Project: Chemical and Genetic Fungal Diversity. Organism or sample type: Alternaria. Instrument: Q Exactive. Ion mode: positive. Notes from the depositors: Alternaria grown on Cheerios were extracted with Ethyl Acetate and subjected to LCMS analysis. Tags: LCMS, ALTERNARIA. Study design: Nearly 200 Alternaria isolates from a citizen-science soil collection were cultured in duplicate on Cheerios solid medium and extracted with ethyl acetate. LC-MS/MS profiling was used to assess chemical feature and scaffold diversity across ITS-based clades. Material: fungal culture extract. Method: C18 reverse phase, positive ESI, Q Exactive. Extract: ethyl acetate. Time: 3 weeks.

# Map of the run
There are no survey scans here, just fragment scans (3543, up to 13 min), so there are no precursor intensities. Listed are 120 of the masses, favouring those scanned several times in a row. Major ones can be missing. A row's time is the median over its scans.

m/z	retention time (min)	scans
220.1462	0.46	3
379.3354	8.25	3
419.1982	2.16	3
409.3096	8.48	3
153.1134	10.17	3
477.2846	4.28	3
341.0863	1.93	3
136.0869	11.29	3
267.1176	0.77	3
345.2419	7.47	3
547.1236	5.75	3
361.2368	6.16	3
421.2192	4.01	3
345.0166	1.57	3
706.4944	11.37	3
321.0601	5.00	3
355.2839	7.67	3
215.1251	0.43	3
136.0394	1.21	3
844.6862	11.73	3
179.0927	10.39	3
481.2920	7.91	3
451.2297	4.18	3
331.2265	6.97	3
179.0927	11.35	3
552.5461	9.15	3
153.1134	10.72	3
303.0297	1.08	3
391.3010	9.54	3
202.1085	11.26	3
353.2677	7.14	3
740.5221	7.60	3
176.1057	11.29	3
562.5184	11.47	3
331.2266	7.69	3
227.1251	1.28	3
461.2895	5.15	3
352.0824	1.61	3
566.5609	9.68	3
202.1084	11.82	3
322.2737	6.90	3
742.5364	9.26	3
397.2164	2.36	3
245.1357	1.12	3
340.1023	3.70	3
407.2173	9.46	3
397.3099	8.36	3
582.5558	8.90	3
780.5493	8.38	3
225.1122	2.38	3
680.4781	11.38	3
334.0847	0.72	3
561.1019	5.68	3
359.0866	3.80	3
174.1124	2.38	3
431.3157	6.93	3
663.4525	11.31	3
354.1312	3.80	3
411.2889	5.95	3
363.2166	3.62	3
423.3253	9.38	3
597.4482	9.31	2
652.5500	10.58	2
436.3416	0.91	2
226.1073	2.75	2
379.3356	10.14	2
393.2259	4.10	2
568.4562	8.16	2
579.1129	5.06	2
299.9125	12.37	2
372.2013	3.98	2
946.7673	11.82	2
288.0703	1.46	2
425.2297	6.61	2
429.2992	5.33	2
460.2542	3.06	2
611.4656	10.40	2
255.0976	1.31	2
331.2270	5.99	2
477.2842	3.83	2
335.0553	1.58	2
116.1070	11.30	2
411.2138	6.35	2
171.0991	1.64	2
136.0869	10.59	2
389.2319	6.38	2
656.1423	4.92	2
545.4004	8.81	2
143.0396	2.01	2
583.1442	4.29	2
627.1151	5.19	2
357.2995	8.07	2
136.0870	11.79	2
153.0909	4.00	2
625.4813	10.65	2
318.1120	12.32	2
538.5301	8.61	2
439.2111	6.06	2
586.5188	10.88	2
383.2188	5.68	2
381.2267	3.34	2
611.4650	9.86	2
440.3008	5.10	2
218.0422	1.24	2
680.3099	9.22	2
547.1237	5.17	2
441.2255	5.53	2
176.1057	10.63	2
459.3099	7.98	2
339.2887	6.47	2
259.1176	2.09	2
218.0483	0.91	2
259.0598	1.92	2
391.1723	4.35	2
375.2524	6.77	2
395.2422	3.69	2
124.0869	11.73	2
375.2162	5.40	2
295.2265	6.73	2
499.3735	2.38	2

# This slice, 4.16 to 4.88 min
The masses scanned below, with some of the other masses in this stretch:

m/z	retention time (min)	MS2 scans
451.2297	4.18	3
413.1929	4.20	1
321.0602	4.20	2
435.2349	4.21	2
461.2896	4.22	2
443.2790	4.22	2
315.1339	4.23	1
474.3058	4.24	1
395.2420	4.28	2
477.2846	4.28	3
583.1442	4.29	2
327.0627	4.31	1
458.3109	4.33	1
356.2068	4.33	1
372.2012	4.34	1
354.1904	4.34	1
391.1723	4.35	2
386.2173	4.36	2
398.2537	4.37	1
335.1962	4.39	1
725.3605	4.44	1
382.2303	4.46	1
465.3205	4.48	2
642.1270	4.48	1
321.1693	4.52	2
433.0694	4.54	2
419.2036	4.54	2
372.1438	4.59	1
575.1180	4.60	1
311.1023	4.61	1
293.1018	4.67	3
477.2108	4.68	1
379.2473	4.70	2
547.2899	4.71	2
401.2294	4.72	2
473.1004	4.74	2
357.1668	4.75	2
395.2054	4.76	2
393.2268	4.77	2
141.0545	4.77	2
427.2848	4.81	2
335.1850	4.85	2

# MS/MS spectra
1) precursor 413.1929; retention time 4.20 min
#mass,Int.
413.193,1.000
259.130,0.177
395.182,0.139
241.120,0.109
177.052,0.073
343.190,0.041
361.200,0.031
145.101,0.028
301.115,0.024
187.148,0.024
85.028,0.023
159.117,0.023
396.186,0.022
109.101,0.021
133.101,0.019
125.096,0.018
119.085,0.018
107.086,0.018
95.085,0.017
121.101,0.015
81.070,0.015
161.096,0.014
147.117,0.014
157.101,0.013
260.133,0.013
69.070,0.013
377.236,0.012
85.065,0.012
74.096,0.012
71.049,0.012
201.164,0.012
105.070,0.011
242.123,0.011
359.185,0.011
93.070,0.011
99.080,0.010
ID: Likely formula C22H30O6 ([M+Na]+, ion C22H30NaO6+).
Peak assignments:
  69.070 C5H9+
  71.049 C4H7O+
  81.070 C6H9+
  85.028 C4H5O2+
  85.065 C5H9O+
  93.070 C7H9+
  95.085 C7H11+
  99.080 C6H11O+
  105.070 C8H9+
  107.086 C8H11+
  109.101 C8H13+
  119.085 C9H11+
  125.096 C8H13O+
  133.101 C10H13+
  145.101 C11H13+
  147.117 C11H15+
  157.101 C12H13+
  159.117 C12H15+
  161.096 C11H13O+
  177.052 C8H10NaO3+
  187.148 C14H19+
  201.164 C15H21+
  241.120 C14H18NaO2+
  259.130 C14H20NaO3+
  343.190 C21H27O4+ (loss of CH3NaO2)
  359.185 C21H27O5+ (loss of CH3NaO)
  361.200 C21H29O5+ (loss of CHNaO)
  395.182 C22H28NaO5+ (loss of H2O)
  413.193 C22H30NaO6+ precursor

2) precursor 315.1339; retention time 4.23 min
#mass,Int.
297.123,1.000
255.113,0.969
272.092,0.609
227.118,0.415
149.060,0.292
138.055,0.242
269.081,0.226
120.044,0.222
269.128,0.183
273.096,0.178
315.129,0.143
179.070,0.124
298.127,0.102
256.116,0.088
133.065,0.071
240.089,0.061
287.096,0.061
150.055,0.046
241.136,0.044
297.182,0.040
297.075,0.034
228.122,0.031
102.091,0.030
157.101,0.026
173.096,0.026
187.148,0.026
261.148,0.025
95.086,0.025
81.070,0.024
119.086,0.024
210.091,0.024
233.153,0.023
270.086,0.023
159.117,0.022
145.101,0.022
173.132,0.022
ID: Likely formula C17H18N2O4 ([M+H]+, ion C17H19N2O4+).
Peak assignments:
  120.044 C7H6NO+
  133.065 C9H9O+
  138.055 C7H8NO2+
  149.060 C9H9O2+
  150.055 C8H8NO2+
  179.070 C10H11O3+
  227.118 C14H15N2O+ (loss of C3H4O3)
  255.113 C15H15N2O2+ (loss of C2H4O2)
  269.081 C16H13O4+ (loss of CH6N2)
  269.128 C16H17N2O2+ (loss of CH2O2)
  272.092 C15H14NO4+ (loss of C2H5N)
  297.123 C17H17N2O3+ (loss of H2O)

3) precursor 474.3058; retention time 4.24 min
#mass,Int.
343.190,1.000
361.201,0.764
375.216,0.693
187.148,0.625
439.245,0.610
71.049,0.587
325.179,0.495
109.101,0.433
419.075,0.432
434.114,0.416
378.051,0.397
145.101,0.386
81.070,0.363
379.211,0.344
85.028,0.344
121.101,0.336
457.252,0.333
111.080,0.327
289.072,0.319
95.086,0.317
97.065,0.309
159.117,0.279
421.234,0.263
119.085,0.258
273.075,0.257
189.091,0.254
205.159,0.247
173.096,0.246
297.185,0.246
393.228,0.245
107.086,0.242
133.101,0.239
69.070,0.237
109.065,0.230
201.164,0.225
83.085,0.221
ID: Tentative composition C24H44NO8+. This spectrum alone may not be enough to confirm it.
Peak assignments:
  69.070 C5H9+
  71.049 C4H7O+
  81.070 C6H9+
  83.085 C6H11+
  85.028 C4H5O2+
  95.086 C7H11+
  97.065 C6H9O+
  107.086 C8H11+
  109.065 C7H9O+
  109.101 C8H13+
  111.080 C7H11O+
  119.085 C9H11+
  133.101 C10H13+
  145.101 C11H13+
  159.117 C12H15+
  173.096 C12H13O+
  187.148 C14H19+
  189.091 C12H13O2+
  201.164 C15H21+
  205.159 C14H21O+
  343.190 C21H27O4+
  361.201 C21H29O5+
  375.216 C22H31O5+
  379.211 C21H31O6+
  393.228 C22H33O6+

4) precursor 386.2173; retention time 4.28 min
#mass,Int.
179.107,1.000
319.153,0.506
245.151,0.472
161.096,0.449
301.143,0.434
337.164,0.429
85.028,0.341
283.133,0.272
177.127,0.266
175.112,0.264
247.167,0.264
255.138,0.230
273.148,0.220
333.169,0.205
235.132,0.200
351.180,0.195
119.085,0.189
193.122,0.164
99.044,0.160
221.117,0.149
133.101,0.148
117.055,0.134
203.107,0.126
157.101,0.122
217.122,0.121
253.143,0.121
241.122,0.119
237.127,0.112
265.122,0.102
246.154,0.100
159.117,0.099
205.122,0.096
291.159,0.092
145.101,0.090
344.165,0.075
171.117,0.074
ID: Likely formula C19H28O7 ([M+NH4]+, ion C19H32NO7+).
Peak assignments:
  85.028 C4H5O2+
  99.044 C5H7O2+
  117.055 C5H9O3+
  119.085 C9H11+
  133.101 C10H13+
  145.101 C11H13+
  157.101 C12H13+
  159.117 C12H15+
  161.096 C11H13O+
  171.117 C13H15+
  175.112 C12H15O+
  177.127 C12H17O+
  179.107 C11H15O2+
  193.122 C12H17O2+
  203.107 C13H15O2+
  205.122 C13H17O2+
  221.117 C13H17O3+
  235.132 C14H19O3+
  237.127 C17H17O+
  241.122 C16H17O2+
  253.143 C14H21O4+
  255.138 C17H19O2+
  273.148 C17H21O3+
  283.133 C18H19O3+
  291.159 C17H23O4+
  301.143 C18H21O4+
  319.153 C18H23O5+
  333.169 C19H25O5+ (loss of 2 H2O + NH3)
  337.164 C18H25O6+
  351.180 C19H27O6+ (loss of H2O + NH3)

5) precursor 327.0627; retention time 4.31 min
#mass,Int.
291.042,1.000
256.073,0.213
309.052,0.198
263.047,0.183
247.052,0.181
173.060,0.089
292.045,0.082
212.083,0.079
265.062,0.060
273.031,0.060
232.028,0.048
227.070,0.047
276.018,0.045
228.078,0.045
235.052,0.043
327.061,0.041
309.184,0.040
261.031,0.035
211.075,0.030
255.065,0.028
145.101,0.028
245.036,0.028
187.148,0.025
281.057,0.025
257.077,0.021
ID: Likely formula C15H15ClO6 ([M+H]+, ion C15H16ClO6+).
Peak assignments:
  173.060 C11H9O2+
  227.070 C14H11O3+
  235.052 C13H12ClO2+ (loss of C2H4O4)
  247.052 C14H12ClO2+ (loss of CH4O4)
  256.073 C15H12O4+•
  263.047 C14H12ClO3+ (loss of CH2O2 + H2O)
  265.062 C14H14ClO3+ (loss of CH2O3)
  273.031 C15H10ClO3+ (loss of 3 H2O)
  291.042 C15H12ClO4+ (loss of 2 H2O)
  309.052 C15H14ClO5+ (loss of H2O)
  327.061 C15H16ClO6+ precursor

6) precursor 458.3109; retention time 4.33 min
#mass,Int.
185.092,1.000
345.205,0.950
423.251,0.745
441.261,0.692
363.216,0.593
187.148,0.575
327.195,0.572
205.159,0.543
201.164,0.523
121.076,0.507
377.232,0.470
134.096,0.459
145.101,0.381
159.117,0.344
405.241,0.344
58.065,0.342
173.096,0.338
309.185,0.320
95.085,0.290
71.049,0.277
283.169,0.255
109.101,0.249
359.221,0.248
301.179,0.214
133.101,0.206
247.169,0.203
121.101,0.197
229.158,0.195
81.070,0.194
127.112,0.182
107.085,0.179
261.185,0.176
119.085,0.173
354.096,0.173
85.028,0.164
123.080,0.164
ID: Tentative composition C24H44NO7+. This ion alone may not settle the call.
Peak assignments:
  58.065 C3H8N+
  71.049 C4H7O+
  81.070 C6H9+
  85.028 C4H5O2+
  95.085 C7H11+
  107.085 C8H11+
  109.101 C8H13+
  119.085 C9H11+
  127.112 C8H15O+
  133.101 C10H13+
  134.096 C9H12N+
  145.101 C11H13+
  159.117 C12H15+
  173.096 C12H13O+
  187.148 C14H19+
  201.164 C15H21+
  205.159 C14H21O+
  229.158 C16H21O+
  247.169 C16H23O2+
  327.195 C21H27O3+
  345.205 C21H29O4+
  359.221 C22H31O4+
  363.216 C21H31O5+
  377.232 C22H33O5+

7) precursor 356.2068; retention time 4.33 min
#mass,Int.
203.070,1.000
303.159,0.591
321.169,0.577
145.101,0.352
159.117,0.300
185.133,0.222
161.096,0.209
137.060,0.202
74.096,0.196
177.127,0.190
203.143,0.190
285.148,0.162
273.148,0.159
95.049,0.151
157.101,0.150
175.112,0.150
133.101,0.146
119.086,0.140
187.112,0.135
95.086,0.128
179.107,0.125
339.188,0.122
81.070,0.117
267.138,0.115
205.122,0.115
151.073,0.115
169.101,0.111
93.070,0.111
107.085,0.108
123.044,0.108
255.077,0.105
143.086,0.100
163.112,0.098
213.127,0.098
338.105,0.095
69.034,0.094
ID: Likely formula C18H26O6 ([M+NH4]+, ion C18H30NO6+). A better scan would help confirm this.
Peak assignments:
  69.034 C4H5O+
  81.070 C6H9+
  93.070 C7H9+
  95.049 C6H7O+
  95.086 C7H11+
  107.085 C8H11+
  119.086 C9H11+
  123.044 C7H7O2+
  133.101 C10H13+
  137.060 C8H9O2+
  143.086 C11H11+
  145.101 C11H13+
  157.101 C12H13+
  159.117 C12H15+
  161.096 C11H13O+
  163.112 C11H15O+
  169.101 C13H13+
  175.112 C12H15O+
  177.127 C12H17O+
  179.107 C11H15O2+
  185.133 C14H17+
  187.112 C13H15O+
  203.143 C14H19O+
  205.122 C13H17O2+
  213.127 C15H17O+
  267.138 C18H19O2+
  273.148 C17H21O3+
  285.148 C18H21O3+
  303.159 C18H23O4+ (loss of 2 H2O + NH3)
  321.169 C18H25O5+ (loss of H2O + NH3)

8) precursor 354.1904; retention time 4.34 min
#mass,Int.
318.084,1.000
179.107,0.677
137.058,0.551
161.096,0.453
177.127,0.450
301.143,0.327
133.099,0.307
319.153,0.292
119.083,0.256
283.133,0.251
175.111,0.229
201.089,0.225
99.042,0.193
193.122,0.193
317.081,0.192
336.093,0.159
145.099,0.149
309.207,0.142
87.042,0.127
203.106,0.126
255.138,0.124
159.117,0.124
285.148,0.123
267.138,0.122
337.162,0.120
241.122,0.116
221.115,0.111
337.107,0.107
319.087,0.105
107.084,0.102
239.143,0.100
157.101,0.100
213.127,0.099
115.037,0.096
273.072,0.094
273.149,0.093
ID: Composition C18H28NO6+; not identified further. A better scan would help confirm this.

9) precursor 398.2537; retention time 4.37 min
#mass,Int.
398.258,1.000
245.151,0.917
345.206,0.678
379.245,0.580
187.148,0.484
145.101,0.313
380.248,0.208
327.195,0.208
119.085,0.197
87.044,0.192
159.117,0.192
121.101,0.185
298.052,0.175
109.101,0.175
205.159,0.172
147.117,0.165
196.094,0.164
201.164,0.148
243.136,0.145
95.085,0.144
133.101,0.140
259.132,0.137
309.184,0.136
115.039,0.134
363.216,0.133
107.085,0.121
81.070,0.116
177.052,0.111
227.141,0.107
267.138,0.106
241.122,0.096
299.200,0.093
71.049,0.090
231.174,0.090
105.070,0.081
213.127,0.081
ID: Likely formula C21H32O6 ([M+NH4]+, ion C21H36NO6+).
Peak assignments:
  71.049 C4H7O+
  81.070 C6H9+
  87.044 C4H7O2+
  95.085 C7H11+
  105.070 C8H9+
  107.085 C8H11+
  109.101 C8H13+
  115.039 C5H7O3+
  119.085 C9H11+
  133.101 C10H13+
  145.101 C11H13+
  147.117 C11H15+
  159.117 C12H15+
  187.148 C14H19+
  201.164 C15H21+
  205.159 C14H21O+
  213.127 C15H17O+
  231.174 C16H23O+
  267.138 C18H19O2+
  299.200 C20H27O2+
  309.184 C21H25O2+
  327.195 C21H27O3+
  345.206 C21H29O4+ (loss of 2 H2O + NH3)
  363.216 C21H31O5+ (loss of H2O + NH3)
  398.258 C21H36NO6+ precursor

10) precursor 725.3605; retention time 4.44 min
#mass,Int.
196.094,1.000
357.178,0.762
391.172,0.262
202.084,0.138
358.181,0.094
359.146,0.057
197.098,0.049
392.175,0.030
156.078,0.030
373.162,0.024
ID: Tentative composition C33H57O17+. This ion alone may not settle the call.

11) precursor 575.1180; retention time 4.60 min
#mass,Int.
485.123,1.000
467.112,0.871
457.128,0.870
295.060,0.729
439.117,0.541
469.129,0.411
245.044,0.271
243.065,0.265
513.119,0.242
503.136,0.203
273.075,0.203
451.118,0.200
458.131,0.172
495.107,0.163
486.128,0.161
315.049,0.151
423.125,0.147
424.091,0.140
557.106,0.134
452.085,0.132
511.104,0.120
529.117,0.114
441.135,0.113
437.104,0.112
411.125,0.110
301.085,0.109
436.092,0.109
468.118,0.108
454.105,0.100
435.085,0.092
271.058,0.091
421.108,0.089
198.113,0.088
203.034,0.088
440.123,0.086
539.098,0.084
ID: Likely formula C30H22O12 ([M+H]+, ion C30H23O12+).
Peak assignments:
  203.034 C11H7O4+
  243.065 C14H11O4+
  245.044 C13H9O5+
  273.075 C15H13O5+
  295.060 C17H11O5+
  301.085 C20H13O3+
  315.049 C16H11O7+
  421.108 C27H17O5+
  435.085 C27H15O6+
  436.092 C27H16O6+•
  439.117 C27H19O6+
  441.135 C27H21O6+
  451.118 C28H19O6+
  454.105 C27H18O7+•
  457.128 C27H21O7+
  467.112 C28H19O7+
  469.129 C28H21O7+
  485.123 C28H21O8+ (loss of C2H2O4)
  495.107 C29H19O8+ (loss of CH4O4)
  511.104 C29H19O9+ (loss of CH2O2 + H2O)
  513.119 C29H21O9+ (loss of CH2O3)
  539.098 C30H19O10+ (loss of 2 H2O)
  557.106 C30H21O11+ (loss of H2O)

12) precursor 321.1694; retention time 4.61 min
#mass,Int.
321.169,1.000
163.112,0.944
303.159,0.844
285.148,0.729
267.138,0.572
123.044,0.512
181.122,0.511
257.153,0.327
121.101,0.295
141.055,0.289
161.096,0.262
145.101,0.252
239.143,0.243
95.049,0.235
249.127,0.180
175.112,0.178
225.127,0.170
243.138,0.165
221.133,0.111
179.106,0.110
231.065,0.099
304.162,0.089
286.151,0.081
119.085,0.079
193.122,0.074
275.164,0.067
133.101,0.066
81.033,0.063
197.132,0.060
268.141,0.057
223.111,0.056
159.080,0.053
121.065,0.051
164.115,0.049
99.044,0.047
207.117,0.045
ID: Composition C18H25O5+; not identified further.
Peak assignments:
  81.033 C5H5O+
  95.049 C6H7O+
  99.044 C5H7O2+
  119.085 C9H11+
  121.065 C8H9O+
  123.044 C7H7O2+
  133.101 C10H13+
  141.055 C7H9O3+
  145.101 C11H13+
  159.080 C11H11O+
  161.096 C11H13O+
  163.112 C11H15O+
  175.112 C12H15O+
  179.106 C11H15O2+
  181.122 C11H17O2+
  193.122 C12H17O2+
  197.132 C15H17+
  207.117 C16H15+
  221.133 C17H17+
  223.111 C16H15O+
  225.127 C16H17O+
  239.143 C17H19O+
  243.138 C16H19O2+ (loss of C2H6O3)
  249.127 C18H17O+
  257.153 C17H21O2+ (loss of CH2O2 + H2O)
  267.138 C18H19O2+ (loss of 3 H2O)
  275.164 C17H23O3+ (loss of CH2O2)
  285.148 C18H21O3+ (loss of 2 H2O)
  303.159 C18H23O4+ (loss of H2O)
  321.169 C18H25O5+ precursor

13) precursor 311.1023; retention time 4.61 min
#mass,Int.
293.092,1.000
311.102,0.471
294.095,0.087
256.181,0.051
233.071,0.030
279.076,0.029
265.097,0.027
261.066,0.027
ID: Likely formula C17H14N2O4 ([M+H]+, ion C17H15N2O4+).
Peak assignments:
  293.092 C17H13N2O3+ (loss of H2O)
  311.102 C17H15N2O4+ precursor
Chance of each structure for C17H14N2O4 [M+H]+:
  COc1cc(C=Cc2nc3c(C(=O)O)cccc3[nH]2)ccc1O 41%
  none of these 59%

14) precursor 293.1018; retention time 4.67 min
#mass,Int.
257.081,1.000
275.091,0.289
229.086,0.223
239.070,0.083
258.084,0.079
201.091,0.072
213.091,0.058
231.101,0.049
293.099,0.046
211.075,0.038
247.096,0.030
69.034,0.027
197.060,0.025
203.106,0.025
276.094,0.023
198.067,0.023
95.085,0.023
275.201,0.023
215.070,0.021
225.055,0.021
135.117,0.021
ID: [M+H]+ of Altenuene (C15H16O6); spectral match. COc1cc(O)c2c(c1)C1=CC(O)C(O)CC1(C)OC2=O.
Peak assignments:
  197.060 C13H9O2+
  201.091 C13H13O2+ (loss of C2H4O4)
  203.106 C13H15O2+ (loss of C2H2O4)
  211.075 C14H11O2+
  213.091 C14H13O2+ (loss of CH4O4)
  215.070 C13H11O3+ (loss of C2H6O3)
  225.055 C14H9O3+
  229.086 C14H13O3+ (loss of CH2O2 + H2O)
  231.101 C14H15O3+ (loss of CH2O3)
  239.070 C15H11O3+ (loss of 3 H2O)
  247.096 C14H15O4+ (loss of CH2O2)
  257.081 C15H13O4+ (loss of 2 H2O)
  275.091 C15H15O5+ (loss of H2O)
  293.099 C15H17O6+ precursor

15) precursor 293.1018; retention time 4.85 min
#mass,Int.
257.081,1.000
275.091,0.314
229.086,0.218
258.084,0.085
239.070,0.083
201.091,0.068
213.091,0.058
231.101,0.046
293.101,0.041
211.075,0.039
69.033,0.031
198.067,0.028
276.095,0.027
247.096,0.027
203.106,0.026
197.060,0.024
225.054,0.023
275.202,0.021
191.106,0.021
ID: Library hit: Altenuene; C15H16O6; [M+H]+; COc1cc(O)c2c(c1)C1=CC(O)C(O)CC1(C)OC2=O. Belongs to Organoheterocyclic compounds / Benzopyrans.
Peak assignments:
  191.106 C12H15O2+
  197.060 C13H9O2+
  201.091 C13H13O2+ (loss of C2H4O4)
  203.106 C13H15O2+ (loss of C2H2O4)
  211.075 C14H11O2+
  213.091 C14H13O2+ (loss of CH4O4)
  225.054 C14H9O3+
  229.086 C14H13O3+ (loss of CH2O2 + H2O)
  231.101 C14H15O3+ (loss of CH2O3)
  239.070 C15H11O3+ (loss of 3 H2O)
  247.096 C14H15O4+ (loss of CH2O2)
  257.081 C15H13O4+ (loss of 2 H2O)
  275.091 C15H15O5+ (loss of H2O)
  293.101 C15H17O6+ precursor

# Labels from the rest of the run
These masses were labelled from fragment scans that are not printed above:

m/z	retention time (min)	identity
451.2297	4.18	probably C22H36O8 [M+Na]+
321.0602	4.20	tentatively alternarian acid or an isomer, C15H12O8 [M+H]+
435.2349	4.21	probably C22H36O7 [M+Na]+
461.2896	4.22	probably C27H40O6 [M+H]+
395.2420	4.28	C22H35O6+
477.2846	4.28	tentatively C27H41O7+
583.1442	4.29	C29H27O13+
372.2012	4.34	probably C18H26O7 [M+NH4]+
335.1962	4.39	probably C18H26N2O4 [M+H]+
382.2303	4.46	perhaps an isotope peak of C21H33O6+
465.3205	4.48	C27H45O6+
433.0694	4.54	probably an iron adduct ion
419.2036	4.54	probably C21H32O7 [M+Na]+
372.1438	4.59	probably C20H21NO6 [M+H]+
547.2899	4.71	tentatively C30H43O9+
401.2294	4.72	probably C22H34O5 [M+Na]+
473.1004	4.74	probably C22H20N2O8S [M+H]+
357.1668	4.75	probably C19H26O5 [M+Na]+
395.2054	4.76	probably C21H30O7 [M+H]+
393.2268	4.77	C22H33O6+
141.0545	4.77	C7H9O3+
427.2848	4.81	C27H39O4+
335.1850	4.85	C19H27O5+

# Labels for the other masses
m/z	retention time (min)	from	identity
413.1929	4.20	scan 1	probably C22H30O6 [M+Na]+
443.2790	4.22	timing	probably [M+H-H2O]+ of the molecule that gives 461.2896 (C27H40O6)
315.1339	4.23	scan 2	probably C17H18N2O4 [M+H]+
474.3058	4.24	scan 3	tentatively C24H44NO8+
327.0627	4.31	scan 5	probably C15H15ClO6 [M+H]+
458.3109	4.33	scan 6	tentatively C24H44NO7+
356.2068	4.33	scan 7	probably C18H26O6 [M+NH4]+
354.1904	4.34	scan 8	probably C18H28NO6+
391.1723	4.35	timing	probably [M+Na]+ of the molecule that gives 386.2173 (C19H28O7)
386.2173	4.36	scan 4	probably C19H28O7 [M+NH4]+
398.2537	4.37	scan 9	probably C21H32O6 [M+NH4]+
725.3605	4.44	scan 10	tentatively C33H57O17+
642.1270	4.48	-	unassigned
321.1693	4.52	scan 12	C18H25O5+
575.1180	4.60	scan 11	probably C30H22O12 [M+H]+
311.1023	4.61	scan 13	probably C17H14N2O4 [M+H]+
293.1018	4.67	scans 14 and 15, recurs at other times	putatively Altenuene, C15H16O6 [M+H]+ (perhaps background, or a peak's tail)
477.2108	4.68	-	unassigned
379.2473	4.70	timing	probably [M+H]+ of the molecule that gives 401.2294 (C22H34O5)

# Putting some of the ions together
- At 4.22 min, 2 masses probably come from one molecule, C27H40O6: 461.2896 [M+H]+ and 443.2790 [M+H-H2O]+.
- At 4.36 min, 2 masses probably come from one molecule, C19H28O7: 386.2173 [M+NH4]+ and 391.1723 [M+Na]+.
- At 4.72 min, 2 masses probably come from one molecule, C22H34O5: 401.2294 [M+Na]+ and 379.2473 [M+H]+.